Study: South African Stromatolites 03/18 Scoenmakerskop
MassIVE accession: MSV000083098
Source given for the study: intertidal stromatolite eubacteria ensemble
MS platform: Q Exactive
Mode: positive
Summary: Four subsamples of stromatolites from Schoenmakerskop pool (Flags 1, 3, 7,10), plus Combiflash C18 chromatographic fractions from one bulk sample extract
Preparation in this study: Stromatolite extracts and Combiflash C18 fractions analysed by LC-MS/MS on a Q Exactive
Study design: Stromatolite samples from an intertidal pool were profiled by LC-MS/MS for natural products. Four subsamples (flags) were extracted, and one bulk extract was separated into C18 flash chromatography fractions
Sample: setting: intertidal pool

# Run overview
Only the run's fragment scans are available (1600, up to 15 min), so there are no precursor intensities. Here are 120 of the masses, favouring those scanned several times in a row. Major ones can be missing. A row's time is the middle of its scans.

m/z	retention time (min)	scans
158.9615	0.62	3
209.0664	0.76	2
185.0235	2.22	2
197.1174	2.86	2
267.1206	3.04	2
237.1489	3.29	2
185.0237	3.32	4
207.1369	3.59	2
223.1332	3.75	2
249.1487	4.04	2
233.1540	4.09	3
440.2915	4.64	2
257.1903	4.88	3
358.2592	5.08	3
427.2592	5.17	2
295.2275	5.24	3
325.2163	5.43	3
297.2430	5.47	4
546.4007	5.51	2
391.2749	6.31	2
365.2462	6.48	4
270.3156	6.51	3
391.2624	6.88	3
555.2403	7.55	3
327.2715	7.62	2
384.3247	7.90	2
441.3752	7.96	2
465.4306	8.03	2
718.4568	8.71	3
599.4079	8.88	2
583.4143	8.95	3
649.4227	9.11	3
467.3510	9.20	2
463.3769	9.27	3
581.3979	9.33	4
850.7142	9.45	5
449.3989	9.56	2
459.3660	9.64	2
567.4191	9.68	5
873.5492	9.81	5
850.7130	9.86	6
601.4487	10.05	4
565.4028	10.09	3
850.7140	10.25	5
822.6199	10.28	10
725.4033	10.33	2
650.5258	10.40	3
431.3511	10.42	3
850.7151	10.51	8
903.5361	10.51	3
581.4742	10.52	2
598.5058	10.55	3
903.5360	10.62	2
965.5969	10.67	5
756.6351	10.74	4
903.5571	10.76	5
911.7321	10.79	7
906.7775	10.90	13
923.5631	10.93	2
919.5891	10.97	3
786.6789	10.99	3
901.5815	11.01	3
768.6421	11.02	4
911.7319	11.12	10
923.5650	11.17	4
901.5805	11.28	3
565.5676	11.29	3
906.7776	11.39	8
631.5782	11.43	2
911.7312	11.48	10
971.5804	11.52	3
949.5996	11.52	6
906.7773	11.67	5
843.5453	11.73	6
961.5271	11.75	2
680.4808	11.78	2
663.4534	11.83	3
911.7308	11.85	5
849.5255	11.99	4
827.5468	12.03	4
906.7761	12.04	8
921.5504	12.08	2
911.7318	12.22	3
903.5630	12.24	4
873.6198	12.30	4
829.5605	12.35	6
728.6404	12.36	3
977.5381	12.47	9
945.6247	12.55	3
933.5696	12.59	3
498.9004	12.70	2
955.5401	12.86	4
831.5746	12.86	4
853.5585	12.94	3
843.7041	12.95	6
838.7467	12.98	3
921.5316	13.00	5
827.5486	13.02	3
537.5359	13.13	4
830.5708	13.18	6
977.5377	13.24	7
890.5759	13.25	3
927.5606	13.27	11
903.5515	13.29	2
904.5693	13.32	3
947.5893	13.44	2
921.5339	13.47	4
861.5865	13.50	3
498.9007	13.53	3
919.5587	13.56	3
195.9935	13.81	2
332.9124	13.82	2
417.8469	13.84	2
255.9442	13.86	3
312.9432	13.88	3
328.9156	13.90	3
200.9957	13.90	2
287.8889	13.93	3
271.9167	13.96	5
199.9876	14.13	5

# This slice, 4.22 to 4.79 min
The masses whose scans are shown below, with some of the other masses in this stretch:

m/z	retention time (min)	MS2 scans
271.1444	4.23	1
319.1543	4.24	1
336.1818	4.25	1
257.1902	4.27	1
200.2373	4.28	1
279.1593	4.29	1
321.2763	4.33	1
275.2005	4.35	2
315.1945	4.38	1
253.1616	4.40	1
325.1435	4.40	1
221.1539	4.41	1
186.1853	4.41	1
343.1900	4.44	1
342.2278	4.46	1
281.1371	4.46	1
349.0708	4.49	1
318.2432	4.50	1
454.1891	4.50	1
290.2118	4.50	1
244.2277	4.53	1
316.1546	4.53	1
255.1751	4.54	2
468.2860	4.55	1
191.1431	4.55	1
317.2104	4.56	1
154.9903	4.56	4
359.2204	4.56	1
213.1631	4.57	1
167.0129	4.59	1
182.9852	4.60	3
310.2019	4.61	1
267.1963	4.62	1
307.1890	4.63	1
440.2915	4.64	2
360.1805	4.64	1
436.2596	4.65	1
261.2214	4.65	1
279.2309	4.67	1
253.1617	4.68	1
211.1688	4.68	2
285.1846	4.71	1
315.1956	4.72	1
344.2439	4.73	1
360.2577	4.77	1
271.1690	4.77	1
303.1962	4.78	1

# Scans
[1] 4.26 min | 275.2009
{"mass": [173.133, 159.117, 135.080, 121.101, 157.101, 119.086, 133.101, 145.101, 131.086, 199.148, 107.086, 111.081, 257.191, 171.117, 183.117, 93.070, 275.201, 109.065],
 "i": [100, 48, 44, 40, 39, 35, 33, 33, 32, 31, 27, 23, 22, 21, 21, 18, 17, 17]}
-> Fragment formulas: 173.133 C13H17+, 159.117 C12H15+, 135.080 C9H11O+. Composition C18H27O2+; not identified further. Confidence 1.00. Class: Prenol lipids.

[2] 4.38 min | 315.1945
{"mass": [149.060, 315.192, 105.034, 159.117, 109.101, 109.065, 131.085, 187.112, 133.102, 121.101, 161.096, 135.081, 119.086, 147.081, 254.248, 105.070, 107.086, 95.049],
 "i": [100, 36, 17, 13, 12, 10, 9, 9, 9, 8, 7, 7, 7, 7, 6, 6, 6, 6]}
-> Peaks explained: 159.117 C12H15+, 149.060 C9H9O2+, 109.101 C8H13+, 105.034 C7H5O+. Composition C20H27O3+; not identified further. Confidence 1.00.

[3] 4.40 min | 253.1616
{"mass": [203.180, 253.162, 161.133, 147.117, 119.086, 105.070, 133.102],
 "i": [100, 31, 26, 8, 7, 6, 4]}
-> Peaks explained: 203.180 C15H23+, 161.133 C12H17+. Composition C15H25OS+; not identified further. Confidence 0.94.

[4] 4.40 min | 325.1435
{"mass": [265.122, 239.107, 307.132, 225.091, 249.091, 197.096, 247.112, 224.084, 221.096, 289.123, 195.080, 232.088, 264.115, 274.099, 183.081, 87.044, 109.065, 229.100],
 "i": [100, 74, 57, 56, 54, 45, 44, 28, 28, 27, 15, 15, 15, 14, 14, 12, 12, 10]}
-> Fragment formulas: 307.132 C20H19O3+, 265.122 C18H17O2+, 239.107 C16H15O2+, 225.091 C15H13O2+. Composition C20H21O4+; not identified further. Confidence 1.00.

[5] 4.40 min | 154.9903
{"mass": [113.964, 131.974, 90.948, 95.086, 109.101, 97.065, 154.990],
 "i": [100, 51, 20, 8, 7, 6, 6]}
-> Probably not a sample metabolite as such: iron adduct ion, FeC4H7N2O+. Confidence 0.92.

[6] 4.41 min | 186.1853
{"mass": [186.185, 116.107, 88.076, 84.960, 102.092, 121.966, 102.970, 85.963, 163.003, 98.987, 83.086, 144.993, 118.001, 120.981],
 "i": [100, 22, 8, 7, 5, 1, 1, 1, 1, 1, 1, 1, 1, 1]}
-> Assigned ions: 116.107 C6H14NO+, 88.076 C4H10NO+. Ion C11H24NO+, likely [M+H]+ of C11H23NO; structure open. Confidence 0.93.
Ranked candidates for C11H23NO [M+H]+: CCC(C)CNC(=O)C(C)C(C)C (in silico) 20%; 3-methyl-N-(2-methylbutyl)pentanamide, CCC(C)CNC(=O)CC(C)CC 5%; N-[(2S)-2-methylbutyl]hexanamide, CCCCCC(=O)NCC(C)CC 5%; N-pentylhexanamide, CCCCCNC(=O)CCCCC 3%; something else 67%

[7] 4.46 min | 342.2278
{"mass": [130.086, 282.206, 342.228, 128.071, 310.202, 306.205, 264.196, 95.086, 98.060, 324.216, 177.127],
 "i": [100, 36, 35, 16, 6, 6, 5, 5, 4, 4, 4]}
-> Fragments: 282.206 C16H28NO3+, 130.086 C6H12NO2+. Composition C18H32NO5+; not identified further. Confidence 0.99. Class: Carboxylic acids and derivatives.

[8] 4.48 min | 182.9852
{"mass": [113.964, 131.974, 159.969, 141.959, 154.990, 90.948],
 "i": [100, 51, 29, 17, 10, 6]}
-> Reads as inorganic or metal-containing ion. Confidence 0.80.

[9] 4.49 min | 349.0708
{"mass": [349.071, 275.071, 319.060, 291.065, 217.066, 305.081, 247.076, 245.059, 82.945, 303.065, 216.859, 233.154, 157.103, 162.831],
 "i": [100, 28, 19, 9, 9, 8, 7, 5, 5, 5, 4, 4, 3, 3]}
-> Assigned ions: 319.060 C19H11O5+, 275.071 C18H11O3+. Ion C20H13O6+, likely [M+H]+ of C20H12O6; structure open. Confidence 0.95. Class: Arylnaphthalene lignans.
Ranked candidates for C20H12O6 [M+H]+: Taiwanin C, O=C1OCc2cc3cc4c(cc3c(-c3ccc5c(c3)OCO5)c21)OCO4 11%; Justicidin e, O=C1OCc2c1cc1cc3c(cc1c2-c1ccc2c(c1)OCO2)OCO3 6%; Helioxanthin, O=C1OCc2c1cc1ccc3c(c1c2-c1ccc2c(c1)OCO2)OCO3 5%; something else 78%

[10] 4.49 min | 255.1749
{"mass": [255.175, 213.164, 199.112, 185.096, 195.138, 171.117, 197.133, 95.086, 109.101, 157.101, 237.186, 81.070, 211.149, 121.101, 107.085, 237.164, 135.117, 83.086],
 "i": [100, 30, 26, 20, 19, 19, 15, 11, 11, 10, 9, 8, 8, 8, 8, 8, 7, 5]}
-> Assigned ions: 213.164 C16H21+, 199.112 C14H15O+, 185.096 C13H13O+, 171.117 C13H15+. Composition C18H23O+; not identified further. Confidence 0.98.

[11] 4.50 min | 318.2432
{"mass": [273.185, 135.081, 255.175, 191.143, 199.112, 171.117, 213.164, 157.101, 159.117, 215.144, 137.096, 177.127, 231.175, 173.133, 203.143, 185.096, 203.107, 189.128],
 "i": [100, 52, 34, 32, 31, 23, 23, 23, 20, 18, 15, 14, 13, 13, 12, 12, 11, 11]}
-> Assigned product ions: 273.185 C18H25O2+, 255.175 C18H23O+, 135.081 C9H11O+. Composition C20H32NO2+; not identified further. Confidence 1.00.

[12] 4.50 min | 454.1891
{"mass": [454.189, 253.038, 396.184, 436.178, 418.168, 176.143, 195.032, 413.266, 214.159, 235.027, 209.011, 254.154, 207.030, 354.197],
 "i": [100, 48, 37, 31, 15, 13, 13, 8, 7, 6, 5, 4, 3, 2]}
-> Precursor loses H2O to 436.178, 2 H2O to 418.168. Candidate ion formulas, none certain: C25H29ClN3O3+, score 0.13.

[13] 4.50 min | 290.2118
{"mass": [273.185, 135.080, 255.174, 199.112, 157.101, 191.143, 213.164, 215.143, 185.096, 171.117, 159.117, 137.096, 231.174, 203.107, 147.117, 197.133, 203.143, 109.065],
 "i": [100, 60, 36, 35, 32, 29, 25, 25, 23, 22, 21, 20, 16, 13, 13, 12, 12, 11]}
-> Assigned ions: 273.185 C18H25O2+, 255.174 C18H23O+, 213.164 C16H21+, 191.143 C13H19O+, 157.101 C12H13+, 135.080 C9H11O+. Composition C18H28NO2+; not identified further. Confidence 1.00.

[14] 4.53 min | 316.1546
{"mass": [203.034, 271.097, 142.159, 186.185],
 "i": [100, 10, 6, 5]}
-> Fragments: 271.097 C16H15O4+, 203.034 C11H7O4+. Tentative composition C18H22NO4+. Confidence 0.88. Class: Coumarins and derivatives.

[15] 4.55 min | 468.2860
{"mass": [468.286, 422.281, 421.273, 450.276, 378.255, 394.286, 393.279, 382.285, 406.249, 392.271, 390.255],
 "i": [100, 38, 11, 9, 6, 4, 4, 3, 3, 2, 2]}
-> Assigned ions: 450.276 C27H36N3O3+, 422.281 C26H36N3O2+, 378.255 C24H32N3O+. Composition C27H38N3O4+; not identified further. Confidence 0.92. Class: Carboxylic acids and derivatives.

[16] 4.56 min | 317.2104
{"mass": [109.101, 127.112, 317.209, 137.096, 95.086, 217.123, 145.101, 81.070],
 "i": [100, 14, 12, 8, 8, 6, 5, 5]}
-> Ion C20H29O3+, likely [M+H]+ of C20H28O3; structure open. Confidence 0.74. Class: Prenol lipids.
Ranked candidates for C20H28O3 [M+H]+: 5,6-epoxyretinoate, CC(C=CC12OC1(C)CCCC2(C)C)=CC=CC(C)=CC(=O)O 15%; CC(C=CC=C(C)C=CC(=O)C1(C)CC(O)CC1(C)C)=CC=O 13%; 3,7,11,11-tetramethyl-10,15-dioxohexadeca-2,4,6,8-tetraenal, CC(=O)CCCC(C)(C)C(=O)C=CC(C)=CC=CC(C)=CC=O 4%; something else 68%

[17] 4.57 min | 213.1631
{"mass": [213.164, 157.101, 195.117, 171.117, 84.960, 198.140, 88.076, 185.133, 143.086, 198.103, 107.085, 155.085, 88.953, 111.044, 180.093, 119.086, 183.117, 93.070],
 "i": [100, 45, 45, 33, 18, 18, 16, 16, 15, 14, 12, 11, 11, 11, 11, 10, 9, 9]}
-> Precursor loses C4H8 to 157.101. Tentative composition C16H21+. Possibly formed in the source. Confidence 0.66.

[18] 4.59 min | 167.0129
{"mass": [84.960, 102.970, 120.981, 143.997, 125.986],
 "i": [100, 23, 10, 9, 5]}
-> Reads as inorganic or metal-containing ion. Confidence 0.80.

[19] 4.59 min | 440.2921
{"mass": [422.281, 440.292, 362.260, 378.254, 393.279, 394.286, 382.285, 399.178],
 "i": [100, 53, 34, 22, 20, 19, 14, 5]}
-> Fragments: 422.281 C26H36N3O2+, 394.286 C25H36N3O+, 382.285 C24H36N3O+, 378.254 C24H32N3O+, 362.260 C24H32N3+. Composition C26H38N3O3+; not identified further. Confidence 0.99.

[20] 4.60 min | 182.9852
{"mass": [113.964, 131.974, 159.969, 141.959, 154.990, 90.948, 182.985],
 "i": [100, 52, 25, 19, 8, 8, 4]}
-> Reads as inorganic or metal-containing ion. Confidence 0.80.

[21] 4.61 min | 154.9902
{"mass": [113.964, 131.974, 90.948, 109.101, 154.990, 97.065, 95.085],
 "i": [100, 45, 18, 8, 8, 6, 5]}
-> Probably not a sample metabolite as such: iron adduct ion, FeC4H7N2O+. Confidence 0.92.

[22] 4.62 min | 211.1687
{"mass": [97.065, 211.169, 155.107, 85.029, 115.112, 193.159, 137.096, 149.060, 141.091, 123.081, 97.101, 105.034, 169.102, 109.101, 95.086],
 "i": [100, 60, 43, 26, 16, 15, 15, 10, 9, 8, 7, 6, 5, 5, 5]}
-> Assigned ions: 155.107 C9H15O2+, 97.065 C6H9O+. Ion C13H23O2+, likely [M+H]+ of C13H22O2; structure open. Confidence 0.96.
Ranked candidates for C13H22O2 [M+H]+: 2-heptyl-6-methyl-2,3-dihydropyran-4-one, CCCCCCCC1CC(=O)C=C(C)O1 22%; Cepanone, CCCCCCCCC1OC(C)=CC1=O 16%; something else 62%

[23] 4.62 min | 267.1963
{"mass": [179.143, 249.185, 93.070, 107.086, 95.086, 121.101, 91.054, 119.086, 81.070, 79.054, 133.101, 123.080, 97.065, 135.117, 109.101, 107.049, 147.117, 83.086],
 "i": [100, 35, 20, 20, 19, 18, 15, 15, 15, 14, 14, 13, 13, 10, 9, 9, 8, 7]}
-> Peaks explained: 249.185 C16H25O2+, 179.143 C12H19O+, 93.070 C7H9+. Composition C16H27O3+; not identified further. Confidence 1.00.

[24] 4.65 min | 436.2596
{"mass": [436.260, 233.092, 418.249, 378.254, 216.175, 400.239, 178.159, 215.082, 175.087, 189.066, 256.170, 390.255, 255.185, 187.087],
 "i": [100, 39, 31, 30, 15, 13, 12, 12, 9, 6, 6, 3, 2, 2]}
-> Assigned ions: 418.249 C26H32N3O2+, 378.254 C24H32N3O+, 233.092 C12H13N2O3+. Ion C26H34N3O3+, likely [M+H]+ of C26H33N3O3; structure open. Confidence 0.80.

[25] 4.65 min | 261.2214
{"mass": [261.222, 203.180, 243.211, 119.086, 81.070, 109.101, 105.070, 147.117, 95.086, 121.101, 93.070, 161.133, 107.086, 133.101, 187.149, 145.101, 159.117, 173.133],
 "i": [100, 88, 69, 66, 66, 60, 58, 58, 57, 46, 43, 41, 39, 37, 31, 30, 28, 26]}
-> Assigned ions: 243.211 C18H27+, 203.180 C15H23+, 119.086 C9H11+. Composition C18H29O+; not identified further. Confidence 1.00.

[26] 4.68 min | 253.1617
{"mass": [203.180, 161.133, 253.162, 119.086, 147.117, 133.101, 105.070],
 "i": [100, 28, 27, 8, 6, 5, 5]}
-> Peaks explained: 203.180 C15H23+, 161.133 C12H17+. Composition C15H25OS+; not identified further. Confidence 0.94.

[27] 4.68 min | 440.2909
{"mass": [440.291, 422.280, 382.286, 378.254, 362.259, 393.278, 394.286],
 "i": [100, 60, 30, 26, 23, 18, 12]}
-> Fragment formulas: 422.280 C26H36N3O2+, 382.286 C24H36N3O+. Composition C26H38N3O3+; not identified further. Confidence 0.99.

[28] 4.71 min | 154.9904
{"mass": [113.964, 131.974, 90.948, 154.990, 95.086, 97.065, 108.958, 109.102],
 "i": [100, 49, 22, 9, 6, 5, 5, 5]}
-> Probably not a sample metabolite as such: iron adduct ion, FeC4H7N2O+. Confidence 0.92.

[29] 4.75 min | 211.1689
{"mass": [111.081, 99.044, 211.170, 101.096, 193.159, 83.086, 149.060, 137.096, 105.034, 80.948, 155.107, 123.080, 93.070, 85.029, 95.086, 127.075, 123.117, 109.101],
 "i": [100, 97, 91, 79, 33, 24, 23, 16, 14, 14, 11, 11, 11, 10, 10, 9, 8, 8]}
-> Fragment formulas: 193.159 C13H21O+, 137.096 C9H13O+, 111.081 C7H11O+, 101.096 C6H13O+, 99.044 C5H7O2+, 83.086 C6H11+. Composition C13H23O2+; not identified further. Confidence 1.00.

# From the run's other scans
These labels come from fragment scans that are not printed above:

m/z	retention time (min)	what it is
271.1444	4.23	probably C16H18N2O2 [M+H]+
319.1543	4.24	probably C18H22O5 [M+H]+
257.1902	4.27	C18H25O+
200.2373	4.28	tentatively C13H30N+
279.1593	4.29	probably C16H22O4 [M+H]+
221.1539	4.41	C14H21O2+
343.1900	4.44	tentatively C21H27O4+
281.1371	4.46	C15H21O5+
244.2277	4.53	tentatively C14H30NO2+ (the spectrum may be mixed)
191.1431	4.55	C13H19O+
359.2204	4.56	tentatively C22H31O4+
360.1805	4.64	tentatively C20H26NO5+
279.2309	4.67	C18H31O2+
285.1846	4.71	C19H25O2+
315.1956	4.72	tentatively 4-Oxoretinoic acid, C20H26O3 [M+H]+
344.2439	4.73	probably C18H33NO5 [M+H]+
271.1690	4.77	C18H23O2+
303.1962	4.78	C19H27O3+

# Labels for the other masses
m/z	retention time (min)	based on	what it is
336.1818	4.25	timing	probably [M+NH4]+ of the molecule that gives 319.1543 (C18H22O5)
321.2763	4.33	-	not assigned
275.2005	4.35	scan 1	C18H27O2+
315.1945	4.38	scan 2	C20H27O3+
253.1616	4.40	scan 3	C15H25OS+
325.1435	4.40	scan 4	C20H21O4+
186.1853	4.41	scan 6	probably C11H23NO [M+H]+
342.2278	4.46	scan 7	C18H32NO5+
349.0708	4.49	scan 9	probably C20H12O6 [M+H]+
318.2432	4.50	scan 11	C20H32NO2+
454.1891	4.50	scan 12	not assigned
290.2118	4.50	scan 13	C18H28NO2+
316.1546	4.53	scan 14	tentatively C18H22NO4+
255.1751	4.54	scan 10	C18H23O+
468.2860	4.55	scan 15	C27H38N3O4+
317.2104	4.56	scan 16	probably C20H28O3 [M+H]+
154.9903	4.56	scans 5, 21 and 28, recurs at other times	probably an iron adduct ion (perhaps background, or a peak's tail)
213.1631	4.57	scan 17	tentatively C16H21+
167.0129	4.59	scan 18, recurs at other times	probably an inorganic or metal-containing ion (perhaps background, or a peak's tail)
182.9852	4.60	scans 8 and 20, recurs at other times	probably an inorganic or metal-containing ion (perhaps background, or a peak's tail)
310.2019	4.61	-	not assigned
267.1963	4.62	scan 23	C16H27O3+
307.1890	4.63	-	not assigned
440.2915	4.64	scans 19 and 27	C26H38N3O3+
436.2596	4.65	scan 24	probably C26H33N3O3 [M+H]+
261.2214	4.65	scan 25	C18H29O+
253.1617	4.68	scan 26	C15H25OS+
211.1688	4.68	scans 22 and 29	probably C13H22O2 [M+H]+
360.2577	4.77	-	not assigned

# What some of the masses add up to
- At 4.24 min, 2 masses probably come from one molecule, C18H22O5: 319.1543 [M+H]+ and 336.1818 [M+NH4]+.